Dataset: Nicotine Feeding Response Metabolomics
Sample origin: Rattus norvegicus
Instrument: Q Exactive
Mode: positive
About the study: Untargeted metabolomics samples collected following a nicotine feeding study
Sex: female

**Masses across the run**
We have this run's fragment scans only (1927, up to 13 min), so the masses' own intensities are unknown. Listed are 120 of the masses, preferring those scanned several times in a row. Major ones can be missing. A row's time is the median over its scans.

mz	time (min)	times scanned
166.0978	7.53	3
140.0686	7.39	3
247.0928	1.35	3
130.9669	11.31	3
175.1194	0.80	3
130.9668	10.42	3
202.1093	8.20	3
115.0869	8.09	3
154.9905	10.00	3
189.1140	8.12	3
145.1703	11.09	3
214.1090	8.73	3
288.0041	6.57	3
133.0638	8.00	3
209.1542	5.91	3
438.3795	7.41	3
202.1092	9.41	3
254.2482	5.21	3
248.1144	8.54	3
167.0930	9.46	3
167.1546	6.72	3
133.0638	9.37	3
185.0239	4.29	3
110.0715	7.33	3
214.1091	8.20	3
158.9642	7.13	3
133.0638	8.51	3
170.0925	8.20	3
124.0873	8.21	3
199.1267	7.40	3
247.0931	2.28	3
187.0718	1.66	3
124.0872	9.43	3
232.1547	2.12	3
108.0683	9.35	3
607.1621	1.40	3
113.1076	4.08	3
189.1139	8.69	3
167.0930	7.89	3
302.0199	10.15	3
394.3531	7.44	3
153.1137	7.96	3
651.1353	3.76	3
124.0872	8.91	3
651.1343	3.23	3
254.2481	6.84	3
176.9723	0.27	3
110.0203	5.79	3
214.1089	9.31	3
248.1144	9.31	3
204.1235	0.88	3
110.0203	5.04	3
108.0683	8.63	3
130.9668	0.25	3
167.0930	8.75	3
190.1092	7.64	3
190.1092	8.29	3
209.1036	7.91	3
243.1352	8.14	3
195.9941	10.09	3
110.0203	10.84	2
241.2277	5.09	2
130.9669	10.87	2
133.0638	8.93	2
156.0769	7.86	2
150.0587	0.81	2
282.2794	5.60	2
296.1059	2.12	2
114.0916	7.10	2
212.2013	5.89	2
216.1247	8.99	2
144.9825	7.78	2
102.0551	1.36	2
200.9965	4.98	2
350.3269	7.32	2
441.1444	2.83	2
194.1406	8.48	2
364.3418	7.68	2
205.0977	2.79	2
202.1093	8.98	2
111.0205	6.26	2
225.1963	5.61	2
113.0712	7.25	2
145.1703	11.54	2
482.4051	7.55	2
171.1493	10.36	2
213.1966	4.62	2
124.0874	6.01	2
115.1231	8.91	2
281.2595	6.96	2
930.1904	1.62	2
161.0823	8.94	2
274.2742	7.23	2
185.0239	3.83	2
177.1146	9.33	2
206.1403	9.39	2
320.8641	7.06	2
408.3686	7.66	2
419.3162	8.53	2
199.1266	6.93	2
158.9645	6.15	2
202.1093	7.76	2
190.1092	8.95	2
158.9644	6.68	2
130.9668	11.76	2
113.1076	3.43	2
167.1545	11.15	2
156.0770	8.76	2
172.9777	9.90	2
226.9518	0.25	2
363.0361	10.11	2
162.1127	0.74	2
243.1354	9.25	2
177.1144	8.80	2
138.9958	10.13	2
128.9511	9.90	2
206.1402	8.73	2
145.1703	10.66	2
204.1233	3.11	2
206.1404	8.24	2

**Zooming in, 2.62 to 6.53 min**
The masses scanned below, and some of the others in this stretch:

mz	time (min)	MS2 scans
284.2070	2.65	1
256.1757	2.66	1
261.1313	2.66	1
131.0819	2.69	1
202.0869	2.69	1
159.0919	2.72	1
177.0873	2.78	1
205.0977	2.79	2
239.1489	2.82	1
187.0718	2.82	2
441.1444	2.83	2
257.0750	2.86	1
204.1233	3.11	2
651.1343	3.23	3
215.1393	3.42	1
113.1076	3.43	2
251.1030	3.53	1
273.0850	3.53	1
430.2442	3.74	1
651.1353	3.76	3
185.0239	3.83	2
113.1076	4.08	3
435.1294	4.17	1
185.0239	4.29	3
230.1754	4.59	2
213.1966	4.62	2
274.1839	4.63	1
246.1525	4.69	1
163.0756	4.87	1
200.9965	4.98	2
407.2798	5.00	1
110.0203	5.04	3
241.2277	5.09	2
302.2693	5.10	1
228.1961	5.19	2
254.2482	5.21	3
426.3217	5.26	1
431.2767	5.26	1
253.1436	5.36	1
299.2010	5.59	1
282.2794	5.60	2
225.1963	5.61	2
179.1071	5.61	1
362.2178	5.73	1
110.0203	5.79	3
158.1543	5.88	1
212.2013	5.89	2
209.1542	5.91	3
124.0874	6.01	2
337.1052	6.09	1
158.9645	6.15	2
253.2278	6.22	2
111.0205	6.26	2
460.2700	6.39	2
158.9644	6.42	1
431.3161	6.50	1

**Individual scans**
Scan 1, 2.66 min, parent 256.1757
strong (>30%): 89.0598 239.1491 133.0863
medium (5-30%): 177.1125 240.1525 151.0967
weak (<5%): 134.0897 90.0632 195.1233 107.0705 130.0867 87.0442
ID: [M+NH4]+ of C10H22O6: pentaethylene glycol, OCCOCCOCCOCCOCCO. (p = 0.91). Class: Organooxygen compounds.
Annotated peaks:
89.0598: C4H9O2+ (piece *CCOCCO)
133.0863: C6H13O3+ (piece *CCOCCOCCO)
151.0967: C6H15O4+ (piece *OCCOCCOCCO)
177.1125: C8H17O4+ (piece *CCOCCOCCOCCO)
195.1233: C8H19O5+ (piece *OCCOCCOCCOCCO)
239.1491: C10H23O6+ loss of NH3
Ranked candidates for C10H22O6 [M+NH4]+:
pentaethylene glycol, OCCOCCOCCOCCOCCO: 91%
none of these: 9%

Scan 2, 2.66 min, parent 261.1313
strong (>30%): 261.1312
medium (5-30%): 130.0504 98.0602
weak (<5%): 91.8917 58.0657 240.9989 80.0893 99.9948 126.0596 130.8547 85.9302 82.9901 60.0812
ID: Appears at about the same time as scan 1, and the two masses fit one molecule, C10H22O6, as [M+NH4]+ there and [M+Na]+ here. The ion is then C10H22NaO6+.

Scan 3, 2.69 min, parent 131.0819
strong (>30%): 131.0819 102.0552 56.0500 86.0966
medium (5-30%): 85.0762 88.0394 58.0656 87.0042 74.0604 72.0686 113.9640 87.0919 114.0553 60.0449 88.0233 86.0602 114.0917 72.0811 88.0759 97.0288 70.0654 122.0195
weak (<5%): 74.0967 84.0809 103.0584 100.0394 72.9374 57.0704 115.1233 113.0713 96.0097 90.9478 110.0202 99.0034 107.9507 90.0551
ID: C5H11N2O2+; most likely C5H10N2O2 as [M+H]+. No structure assigned. (p = 0.88).
Annotated peaks:
56.0500: C3H6N+ loss of C2H5NO2
58.0656: C3H8N+ loss of C2H3NO2
60.0449: C2H6NO+ loss of C3H5NO
70.0654: C4H8N+ loss of CH3NO2
72.0811: C4H10N+ loss of CHNO2
74.0604: C3H8NO+ loss of C2H3NO
85.0762: C4H9N2+ loss of CH2O2
86.0602: C4H8NO+ loss of CH3NO
87.0919: C4H11N2+ loss of CO2
88.0394: C3H6NO2+ loss of C2H5N
88.0759: C4H10NO+ loss of HNCO
100.0394: C4H6NO2+ loss of CH5N
102.0552: C4H8NO2+ loss of CH3N
114.0553: C5H8NO2+ loss of NH3
131.0819: C5H11N2O2+ precursor
Ranked candidates for C5H10N2O2 [M+H]+:
2-imidazolidin-1-ylacetic acid, O=C(O)CN1CCNC1: 26%
none of these: 74%

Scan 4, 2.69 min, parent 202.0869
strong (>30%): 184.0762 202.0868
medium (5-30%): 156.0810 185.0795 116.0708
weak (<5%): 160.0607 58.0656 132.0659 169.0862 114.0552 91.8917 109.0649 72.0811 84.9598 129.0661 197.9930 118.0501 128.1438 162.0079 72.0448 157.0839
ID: Losses from the precursor: H2O to 184.0762, CH2O2 to 156.0810. Formula candidates: C12H12NO2+, score 0.96. Top candidate: [M+H]+ of C12H11NO2. Assuming C12H12NO2+: assigned product ions: 184.0762 C12H10NO+, 156.0810 C11H10N+.

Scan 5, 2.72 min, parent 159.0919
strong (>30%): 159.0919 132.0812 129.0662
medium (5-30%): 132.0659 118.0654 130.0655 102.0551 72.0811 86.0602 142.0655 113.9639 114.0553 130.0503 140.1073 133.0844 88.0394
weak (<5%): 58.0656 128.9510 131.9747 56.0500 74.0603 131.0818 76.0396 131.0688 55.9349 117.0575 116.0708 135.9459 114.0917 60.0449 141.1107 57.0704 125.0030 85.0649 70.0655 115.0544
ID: The ion is C10H11N2+.

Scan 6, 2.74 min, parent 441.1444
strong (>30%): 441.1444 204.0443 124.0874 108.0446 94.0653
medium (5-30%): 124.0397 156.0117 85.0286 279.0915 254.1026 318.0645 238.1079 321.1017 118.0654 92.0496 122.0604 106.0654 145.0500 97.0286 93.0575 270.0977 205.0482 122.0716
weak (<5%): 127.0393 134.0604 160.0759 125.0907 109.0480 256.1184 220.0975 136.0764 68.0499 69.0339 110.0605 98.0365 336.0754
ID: [M+H]+ of C18H24N4O7S, probably Cc1cc(C)nc(NS(=O)(=O)c2ccc(NC3OC(CO)C(O)C(O)C3O)cc2)n1. (p = 0.72). Class: Benzene and substituted derivatives.
Annotated peaks:
85.0286: C4H5O2+
92.0496: C6H6N+
94.0653: C6H8N+
97.0286: C5H5O2+
106.0654: C7H8N+
108.0446: C6H6NO+
118.0654: C8H8N+
122.0604: C7H8NO+
122.0716: C6H8N3+ (piece *Nc1nc(C)cc(C)n1)
124.0397: C6H6NO2+
124.0874: C6H10N3+ (piece *Nc1nc(C)cc(C)n1)
127.0393: C6H7O3+
134.0604: C8H8NO+
145.0500: C6H9O4+
156.0117: C6H6NO2S+
160.0759: C10H10NO+
220.0975: C12H14NO3+
238.1079: C12H16NO4+
254.1026: C12H16NO5+ (piece *c1ccc(NC2OC(CO)C(O)C(O)C2O)cc1)
256.1184: C12H18NO5+ (piece *c1ccc(NC2OC(CO)C(O)C(O)C2O)cc1)
270.0977: C12H16NO6+ loss of C6H9N3OS
279.0915: C12H15N4O2S+ (piece *Nc1ccc(S(=O)(=O)Nc2nc(C)cc(C)n2)cc1)
318.0645: C12H16NO7S+ (piece *S(=O)(=O)c1ccc(NC2OC(CO)C(O)C(O)C2O)cc1)
441.1444: C18H25N4O7S+ precursor
Ranked candidates for C18H24N4O7S [M+H]+:
Cc1cc(C)nc(NS(=O)(=O)c2ccc(NC3OC(CO)C(O)C(O)C3O)cc2)n1: 72%
none of these: 28%

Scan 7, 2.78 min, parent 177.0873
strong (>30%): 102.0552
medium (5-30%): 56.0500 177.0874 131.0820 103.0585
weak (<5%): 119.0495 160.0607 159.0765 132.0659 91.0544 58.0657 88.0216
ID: [M+H]+ of C6H12N2O4, probably Ethylenediaminediacetic acid, O=C(O)CNCCNCC(=O)O. (p = 0.72).
Annotated peaks:
56.0500: C3H6N+ loss of C3H7NO4
102.0552: C4H8NO2+ (piece *CCNCC(=O)O)
131.0820: C5H11N2O2+ loss of CH2O2
159.0765: C6H11N2O3+ loss of H2O
160.0607: C6H10NO4+ loss of NH3
177.0874: C6H13N2O4+ precursor
Ranked candidates for C6H12N2O4 [M+H]+:
Ethylenediaminediacetic acid, O=C(O)CNCCNCC(=O)O: 72%
2-[2-aminoethyl(carboxymethyl)amino]acetic acid, NCCN(CC(=O)O)CC(=O)O: 11%
none of these: 17%

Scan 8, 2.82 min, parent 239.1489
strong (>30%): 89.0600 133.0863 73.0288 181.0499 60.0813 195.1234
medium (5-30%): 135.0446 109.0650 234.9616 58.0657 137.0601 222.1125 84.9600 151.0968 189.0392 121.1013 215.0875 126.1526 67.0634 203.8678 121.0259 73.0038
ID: Tentative composition C10H23O6+. (p = 0.55).
Annotated peaks:
73.0288: C3H5O2+
89.0600: C4H9O2+ loss of C6H14O4
109.0650: C7H9O+
121.1013: C9H13+
133.0863: C6H13O3+ loss of C4H10O3
137.0601: C8H9O2+
151.0968: C6H15O4+ loss of C4H8O2
195.1234: C8H19O5+ loss of C2H4O
Ranked candidates for C10H22O6 [M+H]+:
pentaethylene glycol, OCCOCCOCCOCCOCCO: 44%
none of these: 56%

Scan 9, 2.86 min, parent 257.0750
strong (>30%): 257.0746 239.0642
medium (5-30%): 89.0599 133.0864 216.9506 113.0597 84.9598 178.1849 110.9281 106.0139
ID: Tentative composition C8H14N2NaO6+. (p = 0.65).
Annotated peaks:
89.0599: C4H9O2+ loss of C4H5N2NaO4
106.0139: C2H4NO4+ loss of C6H10NNaO2
113.0597: C6H9O2+ loss of C2H5N2NaO4
133.0864: C6H13O3+ loss of C2HN2NaO3
239.0642: C8H12N2NaO5+ loss of H2O
257.0746: C8H14N2NaO6+ precursor

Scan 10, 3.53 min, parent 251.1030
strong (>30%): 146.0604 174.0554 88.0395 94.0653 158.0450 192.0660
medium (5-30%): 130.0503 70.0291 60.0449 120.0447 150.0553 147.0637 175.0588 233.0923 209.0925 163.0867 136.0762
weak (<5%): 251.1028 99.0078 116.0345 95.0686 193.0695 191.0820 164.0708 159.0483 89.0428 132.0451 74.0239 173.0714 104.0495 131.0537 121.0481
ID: C12H14N2O4, [M+H]+, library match (level 2). SMILES c1(C(=O)CC(NC(C)=O)C(=O)O)ccccc1N Regioisomers cannot be ruled out by MS2.
Annotated peaks:
60.0449: C2H6NO+ loss of C10H9NO3
70.0291: C3H4NO+ loss of C9H11NO3
74.0239: C2H4NO2+ loss of C10H11NO2
88.0395: C3H6NO2+ loss of C9H9NO2
94.0653: C6H8N+ (piece *c1ccccc1N)
99.0078: C4H3O3+ loss of C8H12N2O
104.0495: C7H6N+ loss of C5H9NO4
116.0345: C4H6NO3+ (piece *C(NC(C)=O)C(=O)O)
120.0447: C7H6NO+ (piece *C(=O)c1ccccc1N)
130.0503: C5H8NO3+ (piece *CC(NC(C)=O)C(=O)O)
132.0451: C8H6NO+ loss of C4H9NO3
136.0762: C8H10NO+ (piece *CC(=O)c1ccccc1N)
146.0604: C9H8NO+ loss of C3H7NO3
150.0553: C8H8NO2+ loss of C4H7NO2
158.0450: C6H8NO4+ (piece *C(=O)CC(NC(C)=O)C(=O)O)
163.0867: C9H11N2O+ loss of C3H4O3
164.0708: C9H10NO2+ loss of C3H5NO2
173.0714: C10H9N2O+ loss of C2H6O3
174.0554: C10H8NO2+ loss of C2H7NO2
191.0820: C10H11N2O2+ loss of C2H4O2
192.0660: C10H10NO3+ (piece *C(CC(=O)c1ccccc1N)C(=O)O)
209.0925: C10H13N2O3+ loss of C2H2O
233.0923: C12H13N2O3+ loss of H2O
251.1028: C12H15N2O4+ precursor

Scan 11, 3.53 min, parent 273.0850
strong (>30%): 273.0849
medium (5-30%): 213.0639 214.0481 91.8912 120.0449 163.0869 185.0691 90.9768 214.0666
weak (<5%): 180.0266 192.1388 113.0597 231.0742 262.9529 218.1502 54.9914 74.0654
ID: Appears at about the same time as scan 10, and together they fit one molecule, C12H14N2O4, as [M+H]+ there and [M+Na]+ here. The ion is then C12H14N2NaO4+.
Annotated peaks:
113.0597: C6H9O2+ loss of C6H5N2NaO2
120.0449: C7H6NO+ loss of C5H8NNaO3
163.0869: C9H11N2O+ loss of C3H3NaO3
180.0266: C6H7NNaO4+ loss of C6H7N
185.0691: C9H10N2NaO+ loss of C3H4O3
213.0639: C10H10N2NaO2+ loss of C2H4O2
214.0481: C10H9NNaO3+ loss of C2H5NO
231.0742: C10H12N2NaO3+ loss of C2H2O
273.0849: C12H14N2NaO4+ precursor

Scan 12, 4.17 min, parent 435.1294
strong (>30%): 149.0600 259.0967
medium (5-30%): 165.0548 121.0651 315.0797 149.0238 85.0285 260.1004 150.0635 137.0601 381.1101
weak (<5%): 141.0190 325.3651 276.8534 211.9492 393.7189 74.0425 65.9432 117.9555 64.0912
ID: C21H23O10+; most likely C21H22O10 as [M+H]+. No structure assigned. (p = 0.92).
Annotated peaks:
85.0285: C4H5O2+
121.0651: C8H9O+
137.0601: C8H9O2+
141.0190: C6H5O4+
149.0238: C8H5O3+
149.0600: C9H9O2+
165.0548: C9H9O3+
259.0967: C15H15O4+ loss of C6H8O6
Ranked candidates for C21H22O10 [M+H]+:
CC(C(=O)c1ccc(OC2OC(C(=O)O)C(O)C(O)C2O)cc1O)c1ccc(O)cc1: 22%
none of these: 78%

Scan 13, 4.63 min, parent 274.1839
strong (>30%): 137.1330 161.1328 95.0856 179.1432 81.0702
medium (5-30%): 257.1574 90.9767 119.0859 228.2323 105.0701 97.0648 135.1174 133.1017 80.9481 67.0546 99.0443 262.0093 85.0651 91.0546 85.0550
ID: The ion is C14H28NO2S+. (p = 0.96).
Annotated peaks:
67.0546: C5H7+
81.0702: C6H9+ loss of C8H19NO2S
85.0651: C5H9O+ loss of C9H19NOS
91.0546: C7H7+
95.0856: C7H11+ loss of C7H17NO2S
97.0648: C6H9O+ loss of C8H19NOS
99.0443: C5H7O2+ loss of C9H21NS
105.0701: C8H9+
119.0859: C9H11+
133.1017: C10H13+
135.1174: C10H15+
137.1330: C10H17+ loss of C4H11NO2S
161.1328: C12H17+
179.1432: C12H19O+
257.1574: C14H25O2S+ loss of NH3

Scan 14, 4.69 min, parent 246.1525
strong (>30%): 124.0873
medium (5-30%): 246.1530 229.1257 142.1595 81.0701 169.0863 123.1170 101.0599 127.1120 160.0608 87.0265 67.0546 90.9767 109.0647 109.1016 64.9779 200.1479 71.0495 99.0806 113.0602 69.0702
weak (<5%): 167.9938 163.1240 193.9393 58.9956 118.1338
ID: Tentative composition C12H24NO2S+.

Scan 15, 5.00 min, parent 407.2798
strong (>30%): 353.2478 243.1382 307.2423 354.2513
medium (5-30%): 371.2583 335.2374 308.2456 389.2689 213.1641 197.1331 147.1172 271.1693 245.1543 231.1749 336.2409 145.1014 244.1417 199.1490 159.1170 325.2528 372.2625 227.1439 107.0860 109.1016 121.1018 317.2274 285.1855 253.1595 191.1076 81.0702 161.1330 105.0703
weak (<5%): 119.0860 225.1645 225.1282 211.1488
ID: Neutral formula C24H38O5 ([M+H]+); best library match 3-alpha-7-beta-12-keto, SMILES CC(CCC(=O)O)C1CCC2C3C(O)CC4CC(O)CCC4(C)C3CC(=O)C12C.
Annotated peaks:
81.0702: C6H9+
105.0703: C8H9+
107.0860: C8H11+
109.1016: C8H13+
119.0860: C9H11+
121.1018: C9H13+
145.1014: C11H13+
147.1172: C11H15+
159.1170: C12H15+
161.1330: C12H17+
191.1076: C12H15O2+
197.1331: C15H17+
199.1490: C15H19+
211.1488: C16H19+
213.1641: C16H21+ loss of C8H18O5
231.1749: C16H23O+ loss of C8H16O4
245.1543: C16H21O2+ loss of C8H18O3
307.2423: C23H31+
317.2274: C24H29+
325.2528: C23H33O+
335.2374: C24H31O+
353.2478: C24H33O2+ loss of 3 H2O
371.2583: C24H35O3+ loss of 2 H2O
389.2689: C24H37O4+ loss of H2O

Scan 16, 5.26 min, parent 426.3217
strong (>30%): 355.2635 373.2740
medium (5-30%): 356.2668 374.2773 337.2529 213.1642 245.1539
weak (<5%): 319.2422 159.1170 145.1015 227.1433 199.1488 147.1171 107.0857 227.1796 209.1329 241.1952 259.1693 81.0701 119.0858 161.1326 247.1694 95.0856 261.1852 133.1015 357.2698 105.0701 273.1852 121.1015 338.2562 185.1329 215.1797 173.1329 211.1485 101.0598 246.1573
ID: C24H40O5, seen as [M+NH4]+. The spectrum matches cholic acid, CC(CCC(=O)O)C1CCC2C3C(O)CC4CC(O)CCC4(C)C3CC(O)C12C (MSI level 2).
Annotated peaks:
81.0701: C6H9+
95.0856: C7H11+
101.0598: C5H9O2+ (piece *C(C)CCC(=O)O)
105.0701: C8H9+
107.0857: C8H11+
119.0858: C9H11+
121.1015: C9H13+
133.1015: C10H13+
145.1015: C11H13+
147.1171: C11H15+
159.1170: C12H15+
161.1326: C12H17+
173.1329: C13H17+
185.1329: C14H17+
199.1488: C15H19+
209.1329: C16H17+
213.1642: C16H21+
227.1433: C16H19O+
227.1796: C17H23+
337.2529: C24H33O+
355.2635: C24H35O2+
373.2740: C24H37O3+ loss of 2 H2O + NH3

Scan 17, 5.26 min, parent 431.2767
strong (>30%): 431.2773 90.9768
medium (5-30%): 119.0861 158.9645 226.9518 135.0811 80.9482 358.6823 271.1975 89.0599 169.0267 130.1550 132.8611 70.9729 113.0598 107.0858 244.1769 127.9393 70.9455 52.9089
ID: Appears at about the same time as scan 16, and the two masses fit one molecule, C24H40O5, as [M+NH4]+ there and [M+Na]+ here. The ion is then C24H40NaO5+.

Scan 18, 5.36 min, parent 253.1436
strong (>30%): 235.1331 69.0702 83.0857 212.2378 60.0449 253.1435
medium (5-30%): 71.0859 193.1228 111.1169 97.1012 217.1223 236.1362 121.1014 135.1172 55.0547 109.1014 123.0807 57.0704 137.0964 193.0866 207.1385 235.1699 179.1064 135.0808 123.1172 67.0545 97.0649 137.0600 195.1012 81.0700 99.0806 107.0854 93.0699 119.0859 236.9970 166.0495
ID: C14H21O4+; most likely C14H20O4 as [M+H]+. No structure assigned. (p = 0.91).
Annotated peaks:
55.0547: C4H7+ loss of C10H14O4
57.0704: C4H9+ loss of C10H12O4
67.0545: C5H7+ loss of C9H14O4
69.0702: C5H9+ loss of C9H12O4
71.0859: C5H11+ loss of C9H10O4
81.0700: C6H9+ loss of C8H12O4
83.0857: C6H11+ loss of C8H10O4
93.0699: C7H9+ loss of C7H12O4
97.0649: C6H9O+ loss of C8H12O3
97.1012: C7H13+ loss of C7H8O4
99.0806: C6H11O+ loss of C8H10O3
107.0854: C8H11+ loss of C6H10O4
109.1014: C8H13+ loss of C6H8O4
111.1169: C8H15+ loss of C6H6O4
119.0859: C9H11+ loss of C5H10O4
121.1014: C9H13+ loss of C5H8O4
123.0807: C8H11O+ loss of C6H10O3
123.1172: C9H15+ loss of C5H6O4
135.0808: C9H11O+ loss of C5H10O3
135.1172: C10H15+ loss of C4H6O4
137.0600: C8H9O2+ loss of C6H12O2
137.0964: C9H13O+ loss of C5H8O3
179.1064: C11H15O2+ loss of C3H6O2
193.0866: C11H13O3+ loss of C3H8O
193.1228: C12H17O2+ loss of C2H4O2
195.1012: C11H15O3+ loss of C3H6O
207.1385: C13H19O2+ loss of CH2O2
217.1223: C14H17O2+ loss of 2 H2O
235.1331: C14H19O3+ loss of H2O
253.1435: C14H21O4+ precursor

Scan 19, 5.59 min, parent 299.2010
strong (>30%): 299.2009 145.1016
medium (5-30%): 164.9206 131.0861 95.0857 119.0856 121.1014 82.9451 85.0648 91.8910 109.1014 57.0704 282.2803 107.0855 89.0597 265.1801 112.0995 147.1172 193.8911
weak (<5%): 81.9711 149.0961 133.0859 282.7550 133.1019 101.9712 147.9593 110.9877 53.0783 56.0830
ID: The ion is C20H27O2+. (p = 0.92).
Annotated peaks:
57.0704: C4H9+
85.0648: C5H9O+
95.0857: C7H11+
107.0855: C8H11+ loss of C12H16O2
109.1014: C8H13+ loss of C12H14O2
119.0856: C9H11+ loss of C11H16O2
121.1014: C9H13+ loss of C11H14O2
131.0861: C10H11+ loss of C10H16O2
133.1019: C10H13+ loss of C10H14O2
145.1016: C11H13+ loss of C9H14O2
147.1172: C11H15+ loss of C9H12O2
149.0961: C10H13O+ loss of C10H14O
299.2009: C20H27O2+ precursor

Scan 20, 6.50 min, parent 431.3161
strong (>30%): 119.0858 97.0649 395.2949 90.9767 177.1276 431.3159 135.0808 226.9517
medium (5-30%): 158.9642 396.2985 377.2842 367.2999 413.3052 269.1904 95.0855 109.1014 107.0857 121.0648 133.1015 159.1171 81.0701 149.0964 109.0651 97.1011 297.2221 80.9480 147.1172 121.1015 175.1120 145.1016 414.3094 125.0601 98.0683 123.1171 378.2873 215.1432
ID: Level 3: C27H42O4 | [M+H]+ | CC(CCCC(C)C1CCC2C3C(O)CC4=CC(=O)CCC4(C)C3CCC12C)C(=O)O or isomer The spectrum does not separate it from CC(CCCC(C)C1CCC2C3C(O)C=C4CC(=O)CCC4(C)C3CCC12C)C(=O)O. Belongs to Lipids and lipid-like molecules / Steroids and steroid derivatives.
Annotated peaks:
81.0701: C6H9+
95.0855: C7H11+
97.0649: C6H9O+
107.0857: C8H11+
109.1014: C8H13+
119.0858: C9H11+
121.1015: C9H13+
123.1171: C9H15+
125.0601: C7H9O2+
133.1015: C10H13+
145.1016: C11H13+
147.1172: C11H15+
149.0964: C10H13O+
159.1171: C12H15+
175.1120: C12H15O+
177.1276: C12H17O+
215.1432: C15H19O+
269.1904: C19H25O+ loss of C8H18O3
297.2221: C21H29O+ loss of C6H14O3
367.2999: C26H39O+ loss of CH2O2 + H2O
377.2842: C27H37O+ loss of 3 H2O
395.2949: C27H39O2+ loss of 2 H2O
413.3052: C27H41O3+ loss of H2O
431.3159: C27H43O4+ precursor

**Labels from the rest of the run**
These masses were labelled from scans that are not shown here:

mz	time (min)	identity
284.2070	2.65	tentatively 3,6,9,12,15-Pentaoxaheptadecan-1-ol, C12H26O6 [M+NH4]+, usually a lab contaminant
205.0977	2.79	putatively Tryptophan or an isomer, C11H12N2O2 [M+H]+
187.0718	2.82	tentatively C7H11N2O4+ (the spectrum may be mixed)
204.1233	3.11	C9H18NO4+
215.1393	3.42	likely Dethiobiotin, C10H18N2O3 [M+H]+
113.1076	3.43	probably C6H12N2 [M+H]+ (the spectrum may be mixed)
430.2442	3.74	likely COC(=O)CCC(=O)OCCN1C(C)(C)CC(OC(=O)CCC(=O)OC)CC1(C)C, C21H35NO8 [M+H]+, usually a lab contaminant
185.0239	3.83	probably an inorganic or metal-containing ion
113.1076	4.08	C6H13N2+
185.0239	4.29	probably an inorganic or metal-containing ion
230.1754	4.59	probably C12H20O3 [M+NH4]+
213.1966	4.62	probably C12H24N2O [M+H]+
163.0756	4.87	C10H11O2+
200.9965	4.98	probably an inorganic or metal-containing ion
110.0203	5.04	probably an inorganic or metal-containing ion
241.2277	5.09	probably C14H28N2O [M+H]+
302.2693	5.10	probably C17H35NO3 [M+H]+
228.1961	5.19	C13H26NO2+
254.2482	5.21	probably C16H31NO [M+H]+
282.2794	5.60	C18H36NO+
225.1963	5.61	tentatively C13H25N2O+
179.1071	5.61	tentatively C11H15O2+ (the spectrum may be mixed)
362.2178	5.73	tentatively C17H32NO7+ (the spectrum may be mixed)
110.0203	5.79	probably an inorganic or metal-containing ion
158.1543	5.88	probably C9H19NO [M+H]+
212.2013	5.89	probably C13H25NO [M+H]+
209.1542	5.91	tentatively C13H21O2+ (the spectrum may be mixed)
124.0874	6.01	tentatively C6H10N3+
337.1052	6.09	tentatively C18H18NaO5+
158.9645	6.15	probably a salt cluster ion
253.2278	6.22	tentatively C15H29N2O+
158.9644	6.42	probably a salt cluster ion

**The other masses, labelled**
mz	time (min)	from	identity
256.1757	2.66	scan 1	pentaethylene glycol, C10H22O6 [M+NH4]+, usually a lab contaminant
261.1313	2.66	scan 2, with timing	probably [M+Na]+ of the molecule that gives 256.1757 (pentaethylene glycol), usually a lab contaminant
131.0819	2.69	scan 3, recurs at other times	probably C5H10N2O2 [M+H]+ (perhaps background, or a peak's tail)
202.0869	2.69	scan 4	no label
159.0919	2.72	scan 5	probably C10H11N2+
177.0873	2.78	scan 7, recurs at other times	likely Ethylenediaminediacetic acid, C6H12N2O4 [M+H]+ (perhaps background, or a peak's tail)
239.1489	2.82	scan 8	tentatively C10H23O6+
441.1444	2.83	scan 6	likely Cc1cc(C)nc(NS(=O)(=O)c2ccc(NC3OC(CO)C(O)C(O)C3O)cc2)n1, C18H24N4O7S [M+H]+
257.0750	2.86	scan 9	tentatively C8H14N2NaO6+
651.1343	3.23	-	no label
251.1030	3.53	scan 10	putatively CC(=O)NC(CC(=O)c1ccccc1N)C(=O)O, C12H14N2O4 [M+H]+
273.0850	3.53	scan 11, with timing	probably [M+Na]+ of the molecule that gives 251.1030 (putatively CC(=O)NC(CC(=O)c1ccccc1N)C(=O)O)
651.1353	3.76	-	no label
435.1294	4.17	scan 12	probably C21H22O10 [M+H]+
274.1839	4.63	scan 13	C14H28NO2S+
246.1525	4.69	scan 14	tentatively C12H24NO2S+
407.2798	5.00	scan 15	putatively 3-alpha-7-beta-12-keto, C24H38O5 [M+H]+
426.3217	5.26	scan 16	putatively cholic acid, C24H40O5 [M+NH4]+
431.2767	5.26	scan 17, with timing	probably [M+Na]+ of the molecule that gives 426.3217 (putatively cholic acid)
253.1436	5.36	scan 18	probably C14H20O4 [M+H]+
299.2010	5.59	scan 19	C20H27O2+
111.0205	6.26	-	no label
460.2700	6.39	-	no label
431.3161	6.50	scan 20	tentatively CC(CCCC(C)C1CCC2C3C(O)CC4=CC(=O)CCC4(C)C3CCC12C)C(=O)O or an isomer, C27H42O4 [M+H]+

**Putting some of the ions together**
- At 2.66 min, 2 masses probably come from one molecule, pentaethylene glycol (C10H22O6), usually a lab contaminant: 256.1757 [M+NH4]+ and 261.1313 [M+Na]+.
- At 3.53 min, 2 masses probably come from one molecule, putatively CC(=O)NC(CC(=O)c1ccccc1N)C(=O)O (C12H14N2O4): 251.1030 [M+H]+ and 273.0850 [M+Na]+.
- At 5.26 min, 2 masses probably come from one molecule, putatively cholic acid (C24H40O5): 426.3217 [M+NH4]+ and 431.2767 [M+Na]+.